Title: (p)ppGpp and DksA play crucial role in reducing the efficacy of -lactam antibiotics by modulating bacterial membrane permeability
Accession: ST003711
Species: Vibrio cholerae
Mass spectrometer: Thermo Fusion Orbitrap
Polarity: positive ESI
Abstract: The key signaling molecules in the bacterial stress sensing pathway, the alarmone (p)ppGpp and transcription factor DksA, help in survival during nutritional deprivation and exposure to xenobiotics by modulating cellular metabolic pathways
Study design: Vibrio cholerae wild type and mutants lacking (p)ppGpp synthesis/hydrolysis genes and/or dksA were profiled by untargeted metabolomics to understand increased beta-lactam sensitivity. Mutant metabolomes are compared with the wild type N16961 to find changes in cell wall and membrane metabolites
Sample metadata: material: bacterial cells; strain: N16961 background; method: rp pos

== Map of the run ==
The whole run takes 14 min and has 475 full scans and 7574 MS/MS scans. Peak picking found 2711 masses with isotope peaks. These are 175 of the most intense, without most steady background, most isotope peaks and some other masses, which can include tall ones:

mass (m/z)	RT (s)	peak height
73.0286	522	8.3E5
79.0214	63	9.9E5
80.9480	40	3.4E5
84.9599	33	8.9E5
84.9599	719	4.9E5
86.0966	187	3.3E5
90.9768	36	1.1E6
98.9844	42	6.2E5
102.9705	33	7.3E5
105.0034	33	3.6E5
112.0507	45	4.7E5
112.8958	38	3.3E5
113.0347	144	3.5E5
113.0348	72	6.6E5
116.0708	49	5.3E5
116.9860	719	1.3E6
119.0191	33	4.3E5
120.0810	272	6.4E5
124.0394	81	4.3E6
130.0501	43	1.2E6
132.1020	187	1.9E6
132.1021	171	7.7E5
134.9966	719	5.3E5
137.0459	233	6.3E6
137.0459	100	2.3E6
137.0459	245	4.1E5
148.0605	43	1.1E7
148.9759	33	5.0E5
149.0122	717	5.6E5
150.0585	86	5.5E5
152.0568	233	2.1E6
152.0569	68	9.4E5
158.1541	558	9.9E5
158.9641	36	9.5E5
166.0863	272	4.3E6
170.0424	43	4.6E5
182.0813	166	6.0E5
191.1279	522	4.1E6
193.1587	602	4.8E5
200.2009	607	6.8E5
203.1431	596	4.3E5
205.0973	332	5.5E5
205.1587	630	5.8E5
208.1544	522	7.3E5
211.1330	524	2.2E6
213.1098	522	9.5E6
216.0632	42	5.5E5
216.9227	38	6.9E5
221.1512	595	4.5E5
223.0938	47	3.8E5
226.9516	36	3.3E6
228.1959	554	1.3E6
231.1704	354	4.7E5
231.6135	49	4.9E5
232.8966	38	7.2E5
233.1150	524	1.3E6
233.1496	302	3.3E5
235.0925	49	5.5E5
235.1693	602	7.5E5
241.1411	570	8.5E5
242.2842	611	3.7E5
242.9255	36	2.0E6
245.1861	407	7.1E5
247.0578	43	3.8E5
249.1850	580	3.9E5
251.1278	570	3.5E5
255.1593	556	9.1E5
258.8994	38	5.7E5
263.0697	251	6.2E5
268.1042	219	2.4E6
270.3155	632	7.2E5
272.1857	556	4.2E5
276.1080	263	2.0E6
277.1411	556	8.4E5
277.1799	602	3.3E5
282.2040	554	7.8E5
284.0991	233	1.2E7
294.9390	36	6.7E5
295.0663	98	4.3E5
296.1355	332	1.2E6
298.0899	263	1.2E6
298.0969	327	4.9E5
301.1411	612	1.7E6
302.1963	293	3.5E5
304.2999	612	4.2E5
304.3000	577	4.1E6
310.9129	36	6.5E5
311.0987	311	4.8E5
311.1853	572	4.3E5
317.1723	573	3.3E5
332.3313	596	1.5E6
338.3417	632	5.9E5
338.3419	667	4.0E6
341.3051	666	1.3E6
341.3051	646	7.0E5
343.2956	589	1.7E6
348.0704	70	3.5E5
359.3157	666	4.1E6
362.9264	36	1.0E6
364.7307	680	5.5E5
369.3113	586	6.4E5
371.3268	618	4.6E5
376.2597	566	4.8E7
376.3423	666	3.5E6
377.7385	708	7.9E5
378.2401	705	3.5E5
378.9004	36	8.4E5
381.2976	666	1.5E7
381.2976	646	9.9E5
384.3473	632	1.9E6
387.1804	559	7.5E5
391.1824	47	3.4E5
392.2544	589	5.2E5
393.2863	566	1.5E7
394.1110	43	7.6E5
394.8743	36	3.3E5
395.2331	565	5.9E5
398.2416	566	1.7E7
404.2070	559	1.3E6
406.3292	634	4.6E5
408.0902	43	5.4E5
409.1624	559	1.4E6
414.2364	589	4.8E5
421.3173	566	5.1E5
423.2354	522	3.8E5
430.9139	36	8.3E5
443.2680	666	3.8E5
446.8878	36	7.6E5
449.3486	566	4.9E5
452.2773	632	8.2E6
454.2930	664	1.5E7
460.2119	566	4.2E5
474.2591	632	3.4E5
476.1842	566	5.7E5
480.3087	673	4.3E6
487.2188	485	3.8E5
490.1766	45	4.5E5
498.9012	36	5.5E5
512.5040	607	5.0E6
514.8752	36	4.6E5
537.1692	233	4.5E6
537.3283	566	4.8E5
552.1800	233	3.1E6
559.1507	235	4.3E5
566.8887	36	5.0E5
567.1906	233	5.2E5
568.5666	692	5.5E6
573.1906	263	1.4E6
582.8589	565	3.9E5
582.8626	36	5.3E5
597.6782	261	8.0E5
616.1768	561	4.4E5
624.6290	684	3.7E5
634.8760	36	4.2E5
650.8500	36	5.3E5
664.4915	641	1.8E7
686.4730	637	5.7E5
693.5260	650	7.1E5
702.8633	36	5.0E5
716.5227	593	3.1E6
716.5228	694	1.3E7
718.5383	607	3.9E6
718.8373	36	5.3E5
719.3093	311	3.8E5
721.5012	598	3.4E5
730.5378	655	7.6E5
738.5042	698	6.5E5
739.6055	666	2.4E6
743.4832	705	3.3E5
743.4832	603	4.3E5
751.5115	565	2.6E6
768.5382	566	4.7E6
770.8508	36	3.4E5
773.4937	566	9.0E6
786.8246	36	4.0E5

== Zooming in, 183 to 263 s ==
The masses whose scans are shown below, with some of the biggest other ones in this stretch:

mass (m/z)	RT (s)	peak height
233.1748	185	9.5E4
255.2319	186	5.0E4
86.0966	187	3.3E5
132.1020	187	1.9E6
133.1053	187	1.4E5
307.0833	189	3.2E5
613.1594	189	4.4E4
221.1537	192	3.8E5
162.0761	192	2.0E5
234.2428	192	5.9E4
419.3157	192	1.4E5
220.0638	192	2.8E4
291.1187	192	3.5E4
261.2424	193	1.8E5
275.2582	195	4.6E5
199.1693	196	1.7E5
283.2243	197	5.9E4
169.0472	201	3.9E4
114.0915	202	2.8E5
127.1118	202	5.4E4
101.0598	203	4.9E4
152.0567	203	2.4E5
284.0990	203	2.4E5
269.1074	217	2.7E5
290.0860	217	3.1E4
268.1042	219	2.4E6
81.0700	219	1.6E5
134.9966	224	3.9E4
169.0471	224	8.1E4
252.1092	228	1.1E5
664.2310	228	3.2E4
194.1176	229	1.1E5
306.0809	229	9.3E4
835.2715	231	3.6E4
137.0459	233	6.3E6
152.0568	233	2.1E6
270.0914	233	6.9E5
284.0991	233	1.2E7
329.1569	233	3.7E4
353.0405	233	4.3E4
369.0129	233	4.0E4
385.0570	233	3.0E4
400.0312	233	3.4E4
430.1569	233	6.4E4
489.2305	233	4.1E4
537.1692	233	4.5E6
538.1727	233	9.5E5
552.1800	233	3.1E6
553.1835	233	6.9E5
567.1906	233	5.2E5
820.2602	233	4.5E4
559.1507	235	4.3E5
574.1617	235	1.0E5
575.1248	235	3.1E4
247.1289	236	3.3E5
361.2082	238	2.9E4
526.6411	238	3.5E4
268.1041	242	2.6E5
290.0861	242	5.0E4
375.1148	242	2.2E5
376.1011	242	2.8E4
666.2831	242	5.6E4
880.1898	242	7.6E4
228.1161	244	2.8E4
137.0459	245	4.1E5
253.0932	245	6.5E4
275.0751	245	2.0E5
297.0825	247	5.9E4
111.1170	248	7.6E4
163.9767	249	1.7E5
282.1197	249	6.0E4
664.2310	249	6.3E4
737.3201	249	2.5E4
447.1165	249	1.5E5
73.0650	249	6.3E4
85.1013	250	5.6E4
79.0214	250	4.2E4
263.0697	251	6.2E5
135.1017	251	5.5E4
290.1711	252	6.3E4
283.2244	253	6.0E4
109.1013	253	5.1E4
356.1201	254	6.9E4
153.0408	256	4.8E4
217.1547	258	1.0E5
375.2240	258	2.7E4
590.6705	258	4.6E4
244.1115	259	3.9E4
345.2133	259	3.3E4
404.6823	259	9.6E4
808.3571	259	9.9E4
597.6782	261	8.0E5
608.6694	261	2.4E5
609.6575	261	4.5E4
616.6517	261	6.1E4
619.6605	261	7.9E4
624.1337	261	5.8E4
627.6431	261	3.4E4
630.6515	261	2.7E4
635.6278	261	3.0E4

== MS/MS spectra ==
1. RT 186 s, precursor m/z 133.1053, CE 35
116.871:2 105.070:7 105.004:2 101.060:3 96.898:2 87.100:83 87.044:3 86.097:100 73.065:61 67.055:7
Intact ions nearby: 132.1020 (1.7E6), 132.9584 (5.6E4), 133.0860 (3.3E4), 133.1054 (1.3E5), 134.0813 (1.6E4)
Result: C6H14NO2+; most likely C6H13NO2 as [M+H]+. No structure assigned. The selected precursor is its M+1 isotope peak. Estimated probability 0.92. The spectrum may be mixed.

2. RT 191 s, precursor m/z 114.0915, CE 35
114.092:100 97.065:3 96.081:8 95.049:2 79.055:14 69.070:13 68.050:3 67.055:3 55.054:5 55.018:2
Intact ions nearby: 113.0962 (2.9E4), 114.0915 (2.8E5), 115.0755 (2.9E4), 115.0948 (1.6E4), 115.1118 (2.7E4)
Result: The ion is C6H12NO+. Estimated probability 1.00.
Fragment ions: 55.018: C3H3O+; 55.054: C4H7+; 67.055: C5H7+; 68.050: C4H6N+; 69.070: C5H9+; 79.055: C6H7+; 96.081: C6H10N+; 97.065: C6H9O+; 114.092: precursor

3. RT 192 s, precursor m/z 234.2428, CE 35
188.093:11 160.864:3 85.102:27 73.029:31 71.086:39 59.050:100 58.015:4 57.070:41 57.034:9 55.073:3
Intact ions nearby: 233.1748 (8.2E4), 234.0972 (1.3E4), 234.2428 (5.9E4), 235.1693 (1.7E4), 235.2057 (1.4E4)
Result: C13H32NO2+; most likely C13H28O2 as [M+NH4]+. No structure assigned. Estimated probability 0.92.
Fragment ions: 57.034: C3H5O+; 57.070: C4H9+; 59.050: C3H7O+; 71.086: C5H11+; 85.102: C6H13+

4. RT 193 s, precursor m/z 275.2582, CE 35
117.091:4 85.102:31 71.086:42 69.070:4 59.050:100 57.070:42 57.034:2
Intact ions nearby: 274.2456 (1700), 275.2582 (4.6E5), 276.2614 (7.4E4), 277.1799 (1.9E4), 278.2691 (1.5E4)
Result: C16H35O3+; most likely C16H34O3 as [M+H]+. No structure assigned. Estimated probability 0.99.
Candidates for C16H34O3 [M+H]+, with the chance of each: 1-(1-decoxypropan-2-yloxy)propan-2-ol, CCCCCCCCCCOCC(C)OCC(C)O, p=11%; CC(C)CCCC(C)CCOCC(C)OCC(C)O (in silico), p=8%; none of these, p=81%
Fragment ions: 57.070: C4H9+; 59.050: C3H7O+; 69.070: C5H9+; 71.086: C5H11+; 85.102: C6H13+

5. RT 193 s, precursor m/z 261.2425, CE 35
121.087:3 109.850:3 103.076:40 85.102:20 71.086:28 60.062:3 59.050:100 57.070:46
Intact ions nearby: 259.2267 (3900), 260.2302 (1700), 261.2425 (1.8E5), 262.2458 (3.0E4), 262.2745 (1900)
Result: C15H33O3+; most likely C15H32O3 as [M+H]+. No structure assigned. Estimated probability 0.97.
Candidates for C15H32O3 [M+H]+, with the chance of each: 1-[2-(2-methoxyethoxy)ethoxy]decane, CCCCCCCCCCOCCOCCOC, p=45%; none of these, p=55%
Fragment ions: 57.070: C4H9+; 59.050: C3H7O+; 71.086: C5H11+; 85.102: C6H13+; 103.076: C5H11O2+

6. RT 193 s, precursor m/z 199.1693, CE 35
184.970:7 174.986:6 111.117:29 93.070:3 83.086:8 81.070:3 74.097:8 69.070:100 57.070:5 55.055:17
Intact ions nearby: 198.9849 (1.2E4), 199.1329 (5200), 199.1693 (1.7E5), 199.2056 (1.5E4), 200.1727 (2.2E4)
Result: The ion is C12H23O2+. Estimated probability 1.00.
Fragment ions: 55.055: C4H7+; 57.070: C4H9+; 69.070: C5H9+; 83.086: C6H11+; 111.117: C8H15+

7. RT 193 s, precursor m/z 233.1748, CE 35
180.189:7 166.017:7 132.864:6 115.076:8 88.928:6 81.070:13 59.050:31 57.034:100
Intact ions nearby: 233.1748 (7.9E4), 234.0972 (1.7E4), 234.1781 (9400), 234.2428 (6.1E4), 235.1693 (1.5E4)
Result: The ion is C12H25O4+. Estimated probability 0.98.
Candidates, with the chance of each: C=CCOCC(C)OCC(C)OCC(C)O as [M+H]+, p=5%; Tetrapropylene glycol, CC(O)COC(C)COC(C)COC(C)CO as [M+H-H2O]+, p=5%; none of these, p=90%
Fragment ions: 57.034: C3H5O+; 59.050: C3H7O+; 81.070: C6H9+; 115.076: C6H11O2+

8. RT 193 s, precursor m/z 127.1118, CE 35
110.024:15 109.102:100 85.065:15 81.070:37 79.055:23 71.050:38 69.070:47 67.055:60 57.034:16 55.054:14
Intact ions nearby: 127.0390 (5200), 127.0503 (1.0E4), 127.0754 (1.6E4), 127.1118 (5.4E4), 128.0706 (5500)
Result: C8H15O+; most likely C8H14O as [M+H]+. No structure assigned. Estimated probability 0.92.
Fragment ions: 55.054: C4H7+; 57.034: C3H5O+; 67.055: C5H7+; 69.070: C5H9+; 71.050: C4H7O+; 79.055: C6H7+; 81.070: C6H9+; 85.065: C5H9O+; 109.102: C8H13+

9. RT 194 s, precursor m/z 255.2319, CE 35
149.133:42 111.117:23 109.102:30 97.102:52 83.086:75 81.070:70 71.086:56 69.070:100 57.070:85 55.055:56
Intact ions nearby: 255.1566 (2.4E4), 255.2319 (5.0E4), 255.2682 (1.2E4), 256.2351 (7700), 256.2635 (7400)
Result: The ion is C16H31O2+. Estimated probability 1.00.
Fragment ions: 55.055: C4H7+; 57.070: C4H9+; 69.070: C5H9+; 71.086: C5H11+; 81.070: C6H9+; 83.086: C6H11+; 97.102: C7H13+; 109.102: C8H13+; 111.117: C8H15+

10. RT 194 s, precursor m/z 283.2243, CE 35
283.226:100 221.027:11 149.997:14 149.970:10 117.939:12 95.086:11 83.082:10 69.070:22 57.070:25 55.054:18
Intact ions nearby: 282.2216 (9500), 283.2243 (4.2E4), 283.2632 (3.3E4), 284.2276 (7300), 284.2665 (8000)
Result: C15H32NaO3+; most likely C15H32O3 as [M+Na]+. No structure assigned. This ion alone may not settle the call. Estimated probability 0.90.
Fragment ions: 55.054: C4H7+; 57.070: C4H9+; 69.070: C5H9+; 95.086: C7H11+; 283.226: precursor

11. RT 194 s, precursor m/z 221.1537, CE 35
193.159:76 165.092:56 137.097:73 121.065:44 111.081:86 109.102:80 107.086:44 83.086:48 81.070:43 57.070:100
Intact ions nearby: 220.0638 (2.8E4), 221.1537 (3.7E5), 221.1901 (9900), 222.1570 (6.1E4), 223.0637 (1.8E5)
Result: The ion is C14H21O2+. Estimated probability 1.00.
Fragment ions: 57.070: C4H9+; 81.070: C6H9+; 83.086: C6H11+; 107.086: C8H11+; 109.102: C8H13+; 111.081: C7H11O+; 121.065: C8H9O+; 137.097: C9H13O+; 165.092: C10H13O2+; 193.159: C13H21O+

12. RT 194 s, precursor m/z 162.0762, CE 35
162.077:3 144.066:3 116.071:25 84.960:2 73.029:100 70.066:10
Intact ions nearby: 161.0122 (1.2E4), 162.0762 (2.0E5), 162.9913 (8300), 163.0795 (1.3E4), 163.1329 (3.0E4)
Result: The ion is C6H12NO4+. Estimated probability 0.99.
Fragment ions: 70.066: C4H8N+; 73.029: C3H5O2+; 116.071: C5H10NO2+; 162.077: precursor

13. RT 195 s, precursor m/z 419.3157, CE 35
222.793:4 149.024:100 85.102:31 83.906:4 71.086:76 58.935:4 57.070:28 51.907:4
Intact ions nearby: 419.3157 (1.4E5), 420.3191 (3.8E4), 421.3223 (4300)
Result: C26H43O4+ fits the precursor's mass; [M+H]+ of C26H42O4. Structure not assigned.
Fragment ions: 57.070: C4H9+; 71.086: C5H11+; 85.102: C6H13+; 149.024: C8H5O3+

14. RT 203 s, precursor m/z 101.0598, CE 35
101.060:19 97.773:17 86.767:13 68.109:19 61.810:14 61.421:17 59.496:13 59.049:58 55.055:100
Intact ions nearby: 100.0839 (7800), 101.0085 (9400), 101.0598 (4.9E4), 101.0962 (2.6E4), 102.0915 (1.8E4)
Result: C5H9O2+; most likely C5H8O2 as [M+H]+. No structure assigned. A better scan would help confirm this. Estimated probability 0.71.
Candidates for C5H8O2 [M+H]+, with the chance of each: Acetylacetone, CC(=O)CC(C)=O, p=33%; CCC(=O)C(C)=O, p=21%; Allyl acetate, C=CCOC(C)=O, p=8%; none of these, p=38%
Fragment ions: 55.055: C4H7+; 59.049: C3H7O+; 101.060: precursor

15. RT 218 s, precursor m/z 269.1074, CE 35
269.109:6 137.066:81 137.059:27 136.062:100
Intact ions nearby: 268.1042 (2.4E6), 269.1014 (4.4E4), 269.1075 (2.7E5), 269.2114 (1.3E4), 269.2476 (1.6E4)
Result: C10H14N5O4+; most likely C10H13N5O4 as [M+H]+. No structure assigned. The selected precursor is its M+1 isotope peak. Estimated probability 0.71.

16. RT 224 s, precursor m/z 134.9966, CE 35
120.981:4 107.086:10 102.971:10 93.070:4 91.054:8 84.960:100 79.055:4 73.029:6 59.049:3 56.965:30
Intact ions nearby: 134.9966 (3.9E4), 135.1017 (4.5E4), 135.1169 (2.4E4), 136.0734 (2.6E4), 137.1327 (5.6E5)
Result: Likely calcium adduct ion: CaC2H7O4+. Estimated probability 0.78. The spectrum may be mixed.

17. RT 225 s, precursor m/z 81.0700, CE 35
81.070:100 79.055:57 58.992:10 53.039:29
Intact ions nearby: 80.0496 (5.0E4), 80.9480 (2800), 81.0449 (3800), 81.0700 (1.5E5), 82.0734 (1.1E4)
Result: Best ion formula, uncertain: C6H9+.

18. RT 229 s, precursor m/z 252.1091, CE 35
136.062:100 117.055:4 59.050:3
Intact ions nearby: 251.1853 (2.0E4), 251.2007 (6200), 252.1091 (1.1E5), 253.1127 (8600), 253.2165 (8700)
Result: Tentatively Deoxyadenosine, Nc1ncnc2c1ncn2C1CC(O)C(CO)O1 (C10H13N5O3, [M+H]+). Estimated probability 0.56.
Candidates for C10H13N5O3 [M+H]+, with the chance of each: Deoxyadenosine, Nc1ncnc2c1ncn2C1CC(O)C(CO)O1, p=56%; 5'-deoxyadenosine, CC1OC(n2cnc3c(N)ncnc32)C(O)C1O, p=5%; none of these, p=39%
Fragment ions: 136.062: C5H6N5+

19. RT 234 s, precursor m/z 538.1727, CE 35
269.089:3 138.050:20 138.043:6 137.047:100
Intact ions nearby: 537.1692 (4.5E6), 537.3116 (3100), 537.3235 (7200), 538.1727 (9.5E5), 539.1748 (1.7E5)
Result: The ion is C20H25N8O10+. The selected precursor is its M+1 isotope peak. Estimated probability 0.97.

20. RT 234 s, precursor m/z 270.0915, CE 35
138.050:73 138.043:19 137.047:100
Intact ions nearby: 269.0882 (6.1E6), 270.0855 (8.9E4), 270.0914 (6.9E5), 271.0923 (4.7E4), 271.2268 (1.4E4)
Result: The ion is C10H13N4O5+. The selected precursor is its M+1 isotope peak. Estimated probability 0.94.

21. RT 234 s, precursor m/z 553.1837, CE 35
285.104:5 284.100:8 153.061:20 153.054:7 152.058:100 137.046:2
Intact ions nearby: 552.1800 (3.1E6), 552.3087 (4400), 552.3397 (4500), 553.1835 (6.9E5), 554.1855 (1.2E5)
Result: No confident match or formula.

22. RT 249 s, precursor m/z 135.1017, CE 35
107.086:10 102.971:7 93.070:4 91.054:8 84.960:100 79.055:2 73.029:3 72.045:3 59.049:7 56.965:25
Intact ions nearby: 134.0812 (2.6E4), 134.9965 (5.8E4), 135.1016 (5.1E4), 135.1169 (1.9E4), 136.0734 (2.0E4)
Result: Best ion formula, uncertain: C6H15O3+. Some main peaks are unassigned, so the spectrum may be mixed. The spectrum may be mixed.

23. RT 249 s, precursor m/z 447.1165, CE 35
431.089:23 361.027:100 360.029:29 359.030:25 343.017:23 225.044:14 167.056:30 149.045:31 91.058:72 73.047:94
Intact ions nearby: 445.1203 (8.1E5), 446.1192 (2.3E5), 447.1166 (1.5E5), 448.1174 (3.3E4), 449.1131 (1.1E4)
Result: By mass alone: 149.045 C5H9O5+.

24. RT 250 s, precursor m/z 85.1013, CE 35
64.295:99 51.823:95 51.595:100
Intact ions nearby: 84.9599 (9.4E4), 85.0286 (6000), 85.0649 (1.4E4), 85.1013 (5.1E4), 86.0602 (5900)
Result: Best ion formula, uncertain: C6H13+. A better scan would help confirm this. Some main peaks are unassigned, so the spectrum may be mixed. The spectrum may be mixed.

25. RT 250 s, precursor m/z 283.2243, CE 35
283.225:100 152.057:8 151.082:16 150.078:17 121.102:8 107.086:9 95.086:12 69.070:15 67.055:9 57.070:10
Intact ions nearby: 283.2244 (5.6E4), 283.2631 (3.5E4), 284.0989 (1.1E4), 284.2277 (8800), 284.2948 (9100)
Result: The ion is C15H32NaO3+. This ion alone may not settle the call.

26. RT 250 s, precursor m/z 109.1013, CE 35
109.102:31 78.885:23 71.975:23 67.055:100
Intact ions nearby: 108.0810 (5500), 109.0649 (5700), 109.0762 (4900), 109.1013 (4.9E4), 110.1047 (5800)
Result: Best ion formula, uncertain: C8H13+. Possibly formed in the source. Estimated probability 0.90.
Fragment ions: 67.055: C5H7+; 109.102: precursor

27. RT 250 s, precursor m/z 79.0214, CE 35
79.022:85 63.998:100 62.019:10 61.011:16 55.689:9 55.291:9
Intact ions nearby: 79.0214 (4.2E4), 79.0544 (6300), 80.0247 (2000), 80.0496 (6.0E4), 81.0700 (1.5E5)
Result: Best structure, with high confidence: Dimethyl sulfoxide, C[S+](C)[O-] (C2H6OS, [M+H]+). Estimated probability 0.90.
Candidates for C2H6OS [M+H]+, with the chance of each: Dimethyl sulfoxide, C[S+](C)[O-], p=90%; none of these, p=10%
Fragment ions: 61.011: C2H5S+; 79.022: precursor

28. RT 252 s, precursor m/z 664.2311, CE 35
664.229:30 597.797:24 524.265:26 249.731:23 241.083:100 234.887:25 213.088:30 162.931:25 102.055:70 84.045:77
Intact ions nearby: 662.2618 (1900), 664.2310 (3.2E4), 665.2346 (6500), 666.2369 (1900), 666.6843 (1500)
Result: C25H38N5O16+; most likely C25H37N5O16 as [M+H]+. No structure assigned. Estimated probability 0.72.
Candidates for C25H37N5O16 [M+H]+, with the chance of each: NC(CCC(=O)O)C(=O)NC(CCC(=O)NC(CCC(=O)NC(CCC(=O)NC(CCC(=O)O)C(=O)O)C(=O)O)C(=O)O)C(=O)O, p=9%; NC(CCC(=O)NC(CCC(=O)O)C(=O)NC(CCC(=O)NC(CCC(=O)NC(CCC(=O)O)C(=O)O)C(=O)O)C(=O)O)C(=O)O, p=8%; NC(CCC(=O)NC(CCC(=O)NC(CCC(=O)O)C(=O)NC(CCC(=O)NC(CCC(=O)O)C(=O)O)C(=O)O)C(=O)O)C(=O)O, p=7%; NC(CCC(=O)NC(CCC(=O)NC(CCC(=O)NC(CCC(=O)O)C(=O)NC(CCC(=O)O)C(=O)O)C(=O)O)C(=O)O)C(=O)O, p=6%; NC(CCC(=O)O)C(=O)NC(CCC(=O)O)C(=O)NC(CCC(=O)O)C(=O)NC(CCC(=O)O)C(=O)NC(CCC(=O)O)C(=O)O (in silico), p=6%; none of these, p=64%
Fragment ions: 84.045: C4H6NO+; 102.055: C4H8NO2+; 213.088: C9H13N2O4+; 241.083: C10H13N2O5+; 664.229: precursor

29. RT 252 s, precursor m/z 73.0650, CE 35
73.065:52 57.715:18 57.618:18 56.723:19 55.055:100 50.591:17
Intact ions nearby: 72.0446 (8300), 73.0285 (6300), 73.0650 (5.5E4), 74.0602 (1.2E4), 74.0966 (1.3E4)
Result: C4H9O+; most likely C4H8O as [M+H]+. No structure assigned. A better scan would help confirm this. Estimated probability 0.88.
Candidates for C4H8O [M+H]+, with the chance of each: Butanone, CCC(C)=O, p=42%; 2-methylpropanal, CC(C)C=O, p=10%; none of these, p=48%
Fragment ions: 55.055: C4H7+; 73.065: precursor

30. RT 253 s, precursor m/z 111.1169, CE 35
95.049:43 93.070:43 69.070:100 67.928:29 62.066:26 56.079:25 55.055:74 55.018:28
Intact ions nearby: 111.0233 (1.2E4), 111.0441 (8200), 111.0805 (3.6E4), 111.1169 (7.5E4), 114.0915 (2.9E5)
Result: The ion is C8H15+.

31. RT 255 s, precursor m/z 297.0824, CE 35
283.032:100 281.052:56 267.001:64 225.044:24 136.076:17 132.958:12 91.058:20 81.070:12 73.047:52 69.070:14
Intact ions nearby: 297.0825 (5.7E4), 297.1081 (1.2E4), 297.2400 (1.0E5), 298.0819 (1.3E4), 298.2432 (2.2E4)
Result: By mass alone: 81.070 C6H9+, 69.070 C5H9+. The spectrum may be mixed.

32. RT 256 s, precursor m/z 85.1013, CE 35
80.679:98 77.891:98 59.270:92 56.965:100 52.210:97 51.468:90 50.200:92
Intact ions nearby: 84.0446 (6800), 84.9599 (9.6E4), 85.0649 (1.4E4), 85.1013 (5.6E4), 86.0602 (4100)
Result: The ion is C6H13+. A better scan would help confirm this. Some main peaks are unassigned, so the spectrum may be mixed. The spectrum may be mixed.

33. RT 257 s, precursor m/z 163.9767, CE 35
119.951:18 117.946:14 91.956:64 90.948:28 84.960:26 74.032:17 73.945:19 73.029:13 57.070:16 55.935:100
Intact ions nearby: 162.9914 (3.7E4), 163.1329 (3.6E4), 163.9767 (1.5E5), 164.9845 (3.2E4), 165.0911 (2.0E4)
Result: Reads as inorganic or metal-containing ion. Estimated probability 0.80.

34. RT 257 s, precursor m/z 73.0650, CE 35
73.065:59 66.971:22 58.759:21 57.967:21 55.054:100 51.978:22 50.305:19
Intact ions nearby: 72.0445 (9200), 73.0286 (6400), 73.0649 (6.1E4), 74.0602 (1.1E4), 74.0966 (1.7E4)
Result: The ion is C4H9O+.

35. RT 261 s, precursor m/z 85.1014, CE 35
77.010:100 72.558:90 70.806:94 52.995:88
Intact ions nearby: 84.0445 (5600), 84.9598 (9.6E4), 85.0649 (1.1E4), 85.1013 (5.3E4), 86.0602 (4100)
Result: Best ion formula, uncertain: C6H13+. A better scan would help confirm this. Some main peaks are unassigned, so the spectrum may be mixed. The spectrum may be mixed.

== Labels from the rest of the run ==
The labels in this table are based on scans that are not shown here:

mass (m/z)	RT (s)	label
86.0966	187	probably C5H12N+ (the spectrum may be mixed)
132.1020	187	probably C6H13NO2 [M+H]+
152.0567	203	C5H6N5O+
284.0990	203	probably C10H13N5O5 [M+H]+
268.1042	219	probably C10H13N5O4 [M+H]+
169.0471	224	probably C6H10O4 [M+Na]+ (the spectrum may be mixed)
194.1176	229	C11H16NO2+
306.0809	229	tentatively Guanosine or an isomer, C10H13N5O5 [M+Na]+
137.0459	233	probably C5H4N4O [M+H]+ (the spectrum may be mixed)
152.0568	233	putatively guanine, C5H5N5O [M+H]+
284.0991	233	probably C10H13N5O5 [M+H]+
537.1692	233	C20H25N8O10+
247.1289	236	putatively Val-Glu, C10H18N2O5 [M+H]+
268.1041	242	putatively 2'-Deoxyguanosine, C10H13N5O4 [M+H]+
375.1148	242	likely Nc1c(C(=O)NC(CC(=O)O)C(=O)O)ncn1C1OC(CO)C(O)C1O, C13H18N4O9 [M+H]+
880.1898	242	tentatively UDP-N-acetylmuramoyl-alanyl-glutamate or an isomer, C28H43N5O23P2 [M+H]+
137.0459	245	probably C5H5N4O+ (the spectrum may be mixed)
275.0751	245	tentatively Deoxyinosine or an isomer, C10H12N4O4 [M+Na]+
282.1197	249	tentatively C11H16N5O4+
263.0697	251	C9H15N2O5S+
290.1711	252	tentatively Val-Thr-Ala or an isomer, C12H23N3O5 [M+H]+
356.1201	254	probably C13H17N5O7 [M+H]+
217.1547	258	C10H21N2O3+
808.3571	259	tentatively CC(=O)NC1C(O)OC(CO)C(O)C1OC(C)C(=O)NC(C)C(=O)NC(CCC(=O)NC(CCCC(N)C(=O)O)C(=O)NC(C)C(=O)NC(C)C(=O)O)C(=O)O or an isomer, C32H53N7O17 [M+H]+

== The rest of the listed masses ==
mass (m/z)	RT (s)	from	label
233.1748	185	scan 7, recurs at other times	C12H25O4+ (perhaps background, or a peak's tail)
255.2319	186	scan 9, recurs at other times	C16H31O2+ (perhaps background, or a peak's tail)
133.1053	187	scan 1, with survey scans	probably an isotope peak of 132.1020
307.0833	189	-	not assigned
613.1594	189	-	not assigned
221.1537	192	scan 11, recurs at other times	C14H21O2+ (perhaps background, or a peak's tail)
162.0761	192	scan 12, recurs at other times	C6H12NO4+ (perhaps background, or a peak's tail)
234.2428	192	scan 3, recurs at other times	probably C13H28O2 [M+NH4]+ (perhaps background, or a peak's tail)
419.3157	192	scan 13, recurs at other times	probably C26H42O4 [M+H]+ (perhaps background, or a peak's tail)
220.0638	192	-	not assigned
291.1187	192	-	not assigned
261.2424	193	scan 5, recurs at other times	probably C15H32O3 [M+H]+ (perhaps background, or a peak's tail)
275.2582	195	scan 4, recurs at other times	probably C16H34O3 [M+H]+ (perhaps background, or a peak's tail)
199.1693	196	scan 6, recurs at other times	C12H23O2+ (perhaps background, or a peak's tail)
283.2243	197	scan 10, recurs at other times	probably C15H32O3 [M+Na]+ (perhaps background, or a peak's tail)
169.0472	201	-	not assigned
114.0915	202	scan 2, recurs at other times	C6H12NO+ (perhaps background, or a peak's tail)
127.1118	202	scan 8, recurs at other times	probably C8H14O [M+H]+ (perhaps background, or a peak's tail)
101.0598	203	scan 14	probably C5H8O2 [M+H]+
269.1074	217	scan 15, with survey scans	probably an isotope peak of 268.1042
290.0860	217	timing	probably [M+Na]+ of the molecule that gives 268.1042 (C10H13N5O4)
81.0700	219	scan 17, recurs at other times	tentatively C6H9+ (perhaps background, or a peak's tail)
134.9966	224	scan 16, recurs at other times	probably a calcium adduct ion (perhaps background, or a peak's tail)
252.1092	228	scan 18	tentatively Deoxyadenosine, C10H13N5O3 [M+H]+
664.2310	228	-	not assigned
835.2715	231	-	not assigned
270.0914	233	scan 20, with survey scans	probably an isotope peak of 269.0882
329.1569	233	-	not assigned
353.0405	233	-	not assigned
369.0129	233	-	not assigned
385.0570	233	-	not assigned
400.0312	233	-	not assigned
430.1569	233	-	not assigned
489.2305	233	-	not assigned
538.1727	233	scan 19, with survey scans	probably an isotope peak of 537.1692
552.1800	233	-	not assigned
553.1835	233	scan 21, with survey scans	probably an isotope peak of 552.1800
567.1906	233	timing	probably [2M+H]+ of the molecule that gives 284.0991 (C10H13N5O5)
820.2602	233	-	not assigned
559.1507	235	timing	probably [M+Na]+ of the molecule that gives 537.1692 (C20H24N8O10)
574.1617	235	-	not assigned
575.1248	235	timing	probably [M+K]+ of the molecule that gives 537.1692 (C20H24N8O10)
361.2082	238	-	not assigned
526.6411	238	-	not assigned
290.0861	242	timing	probably [M+Na]+ of the molecule that gives 268.1041 (putatively 2'-Deoxyguanosine)
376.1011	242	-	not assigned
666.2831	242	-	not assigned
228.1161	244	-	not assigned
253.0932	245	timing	probably [M+H]+ of the molecule that gives 275.0751 (tentatively Deoxyinosine or an isomer)
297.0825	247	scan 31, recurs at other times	not assigned (perhaps background, or a peak's tail)
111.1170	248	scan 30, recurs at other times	probably C8H15+ (perhaps background, or a peak's tail)
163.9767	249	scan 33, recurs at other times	probably an inorganic or metal-containing ion (perhaps background, or a peak's tail)
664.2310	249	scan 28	probably C25H37N5O16 [M+H]+
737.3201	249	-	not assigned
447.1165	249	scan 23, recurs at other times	not assigned (perhaps background, or a peak's tail)
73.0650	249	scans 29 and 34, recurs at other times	probably C4H8O [M+H]+ (perhaps background, or a peak's tail)
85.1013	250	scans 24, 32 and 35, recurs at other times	tentatively C6H13+ (the spectrum may be mixed) (perhaps background, or a peak's tail)
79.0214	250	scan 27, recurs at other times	Dimethyl sulfoxide, C2H6OS [M+H]+, usually a lab contaminant (perhaps background, or a peak's tail)
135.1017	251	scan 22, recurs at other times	tentatively C6H15O3+ (the spectrum may be mixed) (perhaps background, or a peak's tail)
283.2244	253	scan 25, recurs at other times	probably C15H32NaO3+ (perhaps background, or a peak's tail)
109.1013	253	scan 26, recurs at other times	tentatively C8H13+ (perhaps background, or a peak's tail)
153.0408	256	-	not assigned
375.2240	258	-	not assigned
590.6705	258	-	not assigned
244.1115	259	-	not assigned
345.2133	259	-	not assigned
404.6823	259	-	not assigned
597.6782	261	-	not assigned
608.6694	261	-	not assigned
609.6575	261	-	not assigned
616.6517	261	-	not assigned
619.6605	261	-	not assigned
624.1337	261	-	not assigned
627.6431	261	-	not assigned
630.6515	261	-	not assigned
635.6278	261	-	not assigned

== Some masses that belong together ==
- At 219 s, 2 masses probably come from one molecule, C10H13N5O4: 268.1042 [M+H]+ and 290.0860 [M+Na]+.
- At 233 s, 2 masses probably come from one molecule, C10H13N5O5: 284.0991 [M+H]+ and 567.1906 [2M+H]+.
- At 233 s, 3 masses probably come from one molecule, C20H24N8O10: 537.1692 [M+H]+, 559.1507 [M+Na]+ and 575.1248 [M+K]+.
- At 242 s, 2 masses probably come from one molecule, putatively 2'-Deoxyguanosine (C10H13N5O4): 268.1041 [M+H]+ and 290.0861 [M+Na]+.
- At 245 s, 2 masses probably come from one molecule, tentatively Deoxyinosine or an isomer (C10H12N4O4): 275.0751 [M+Na]+ and 253.0932 [M+H]+.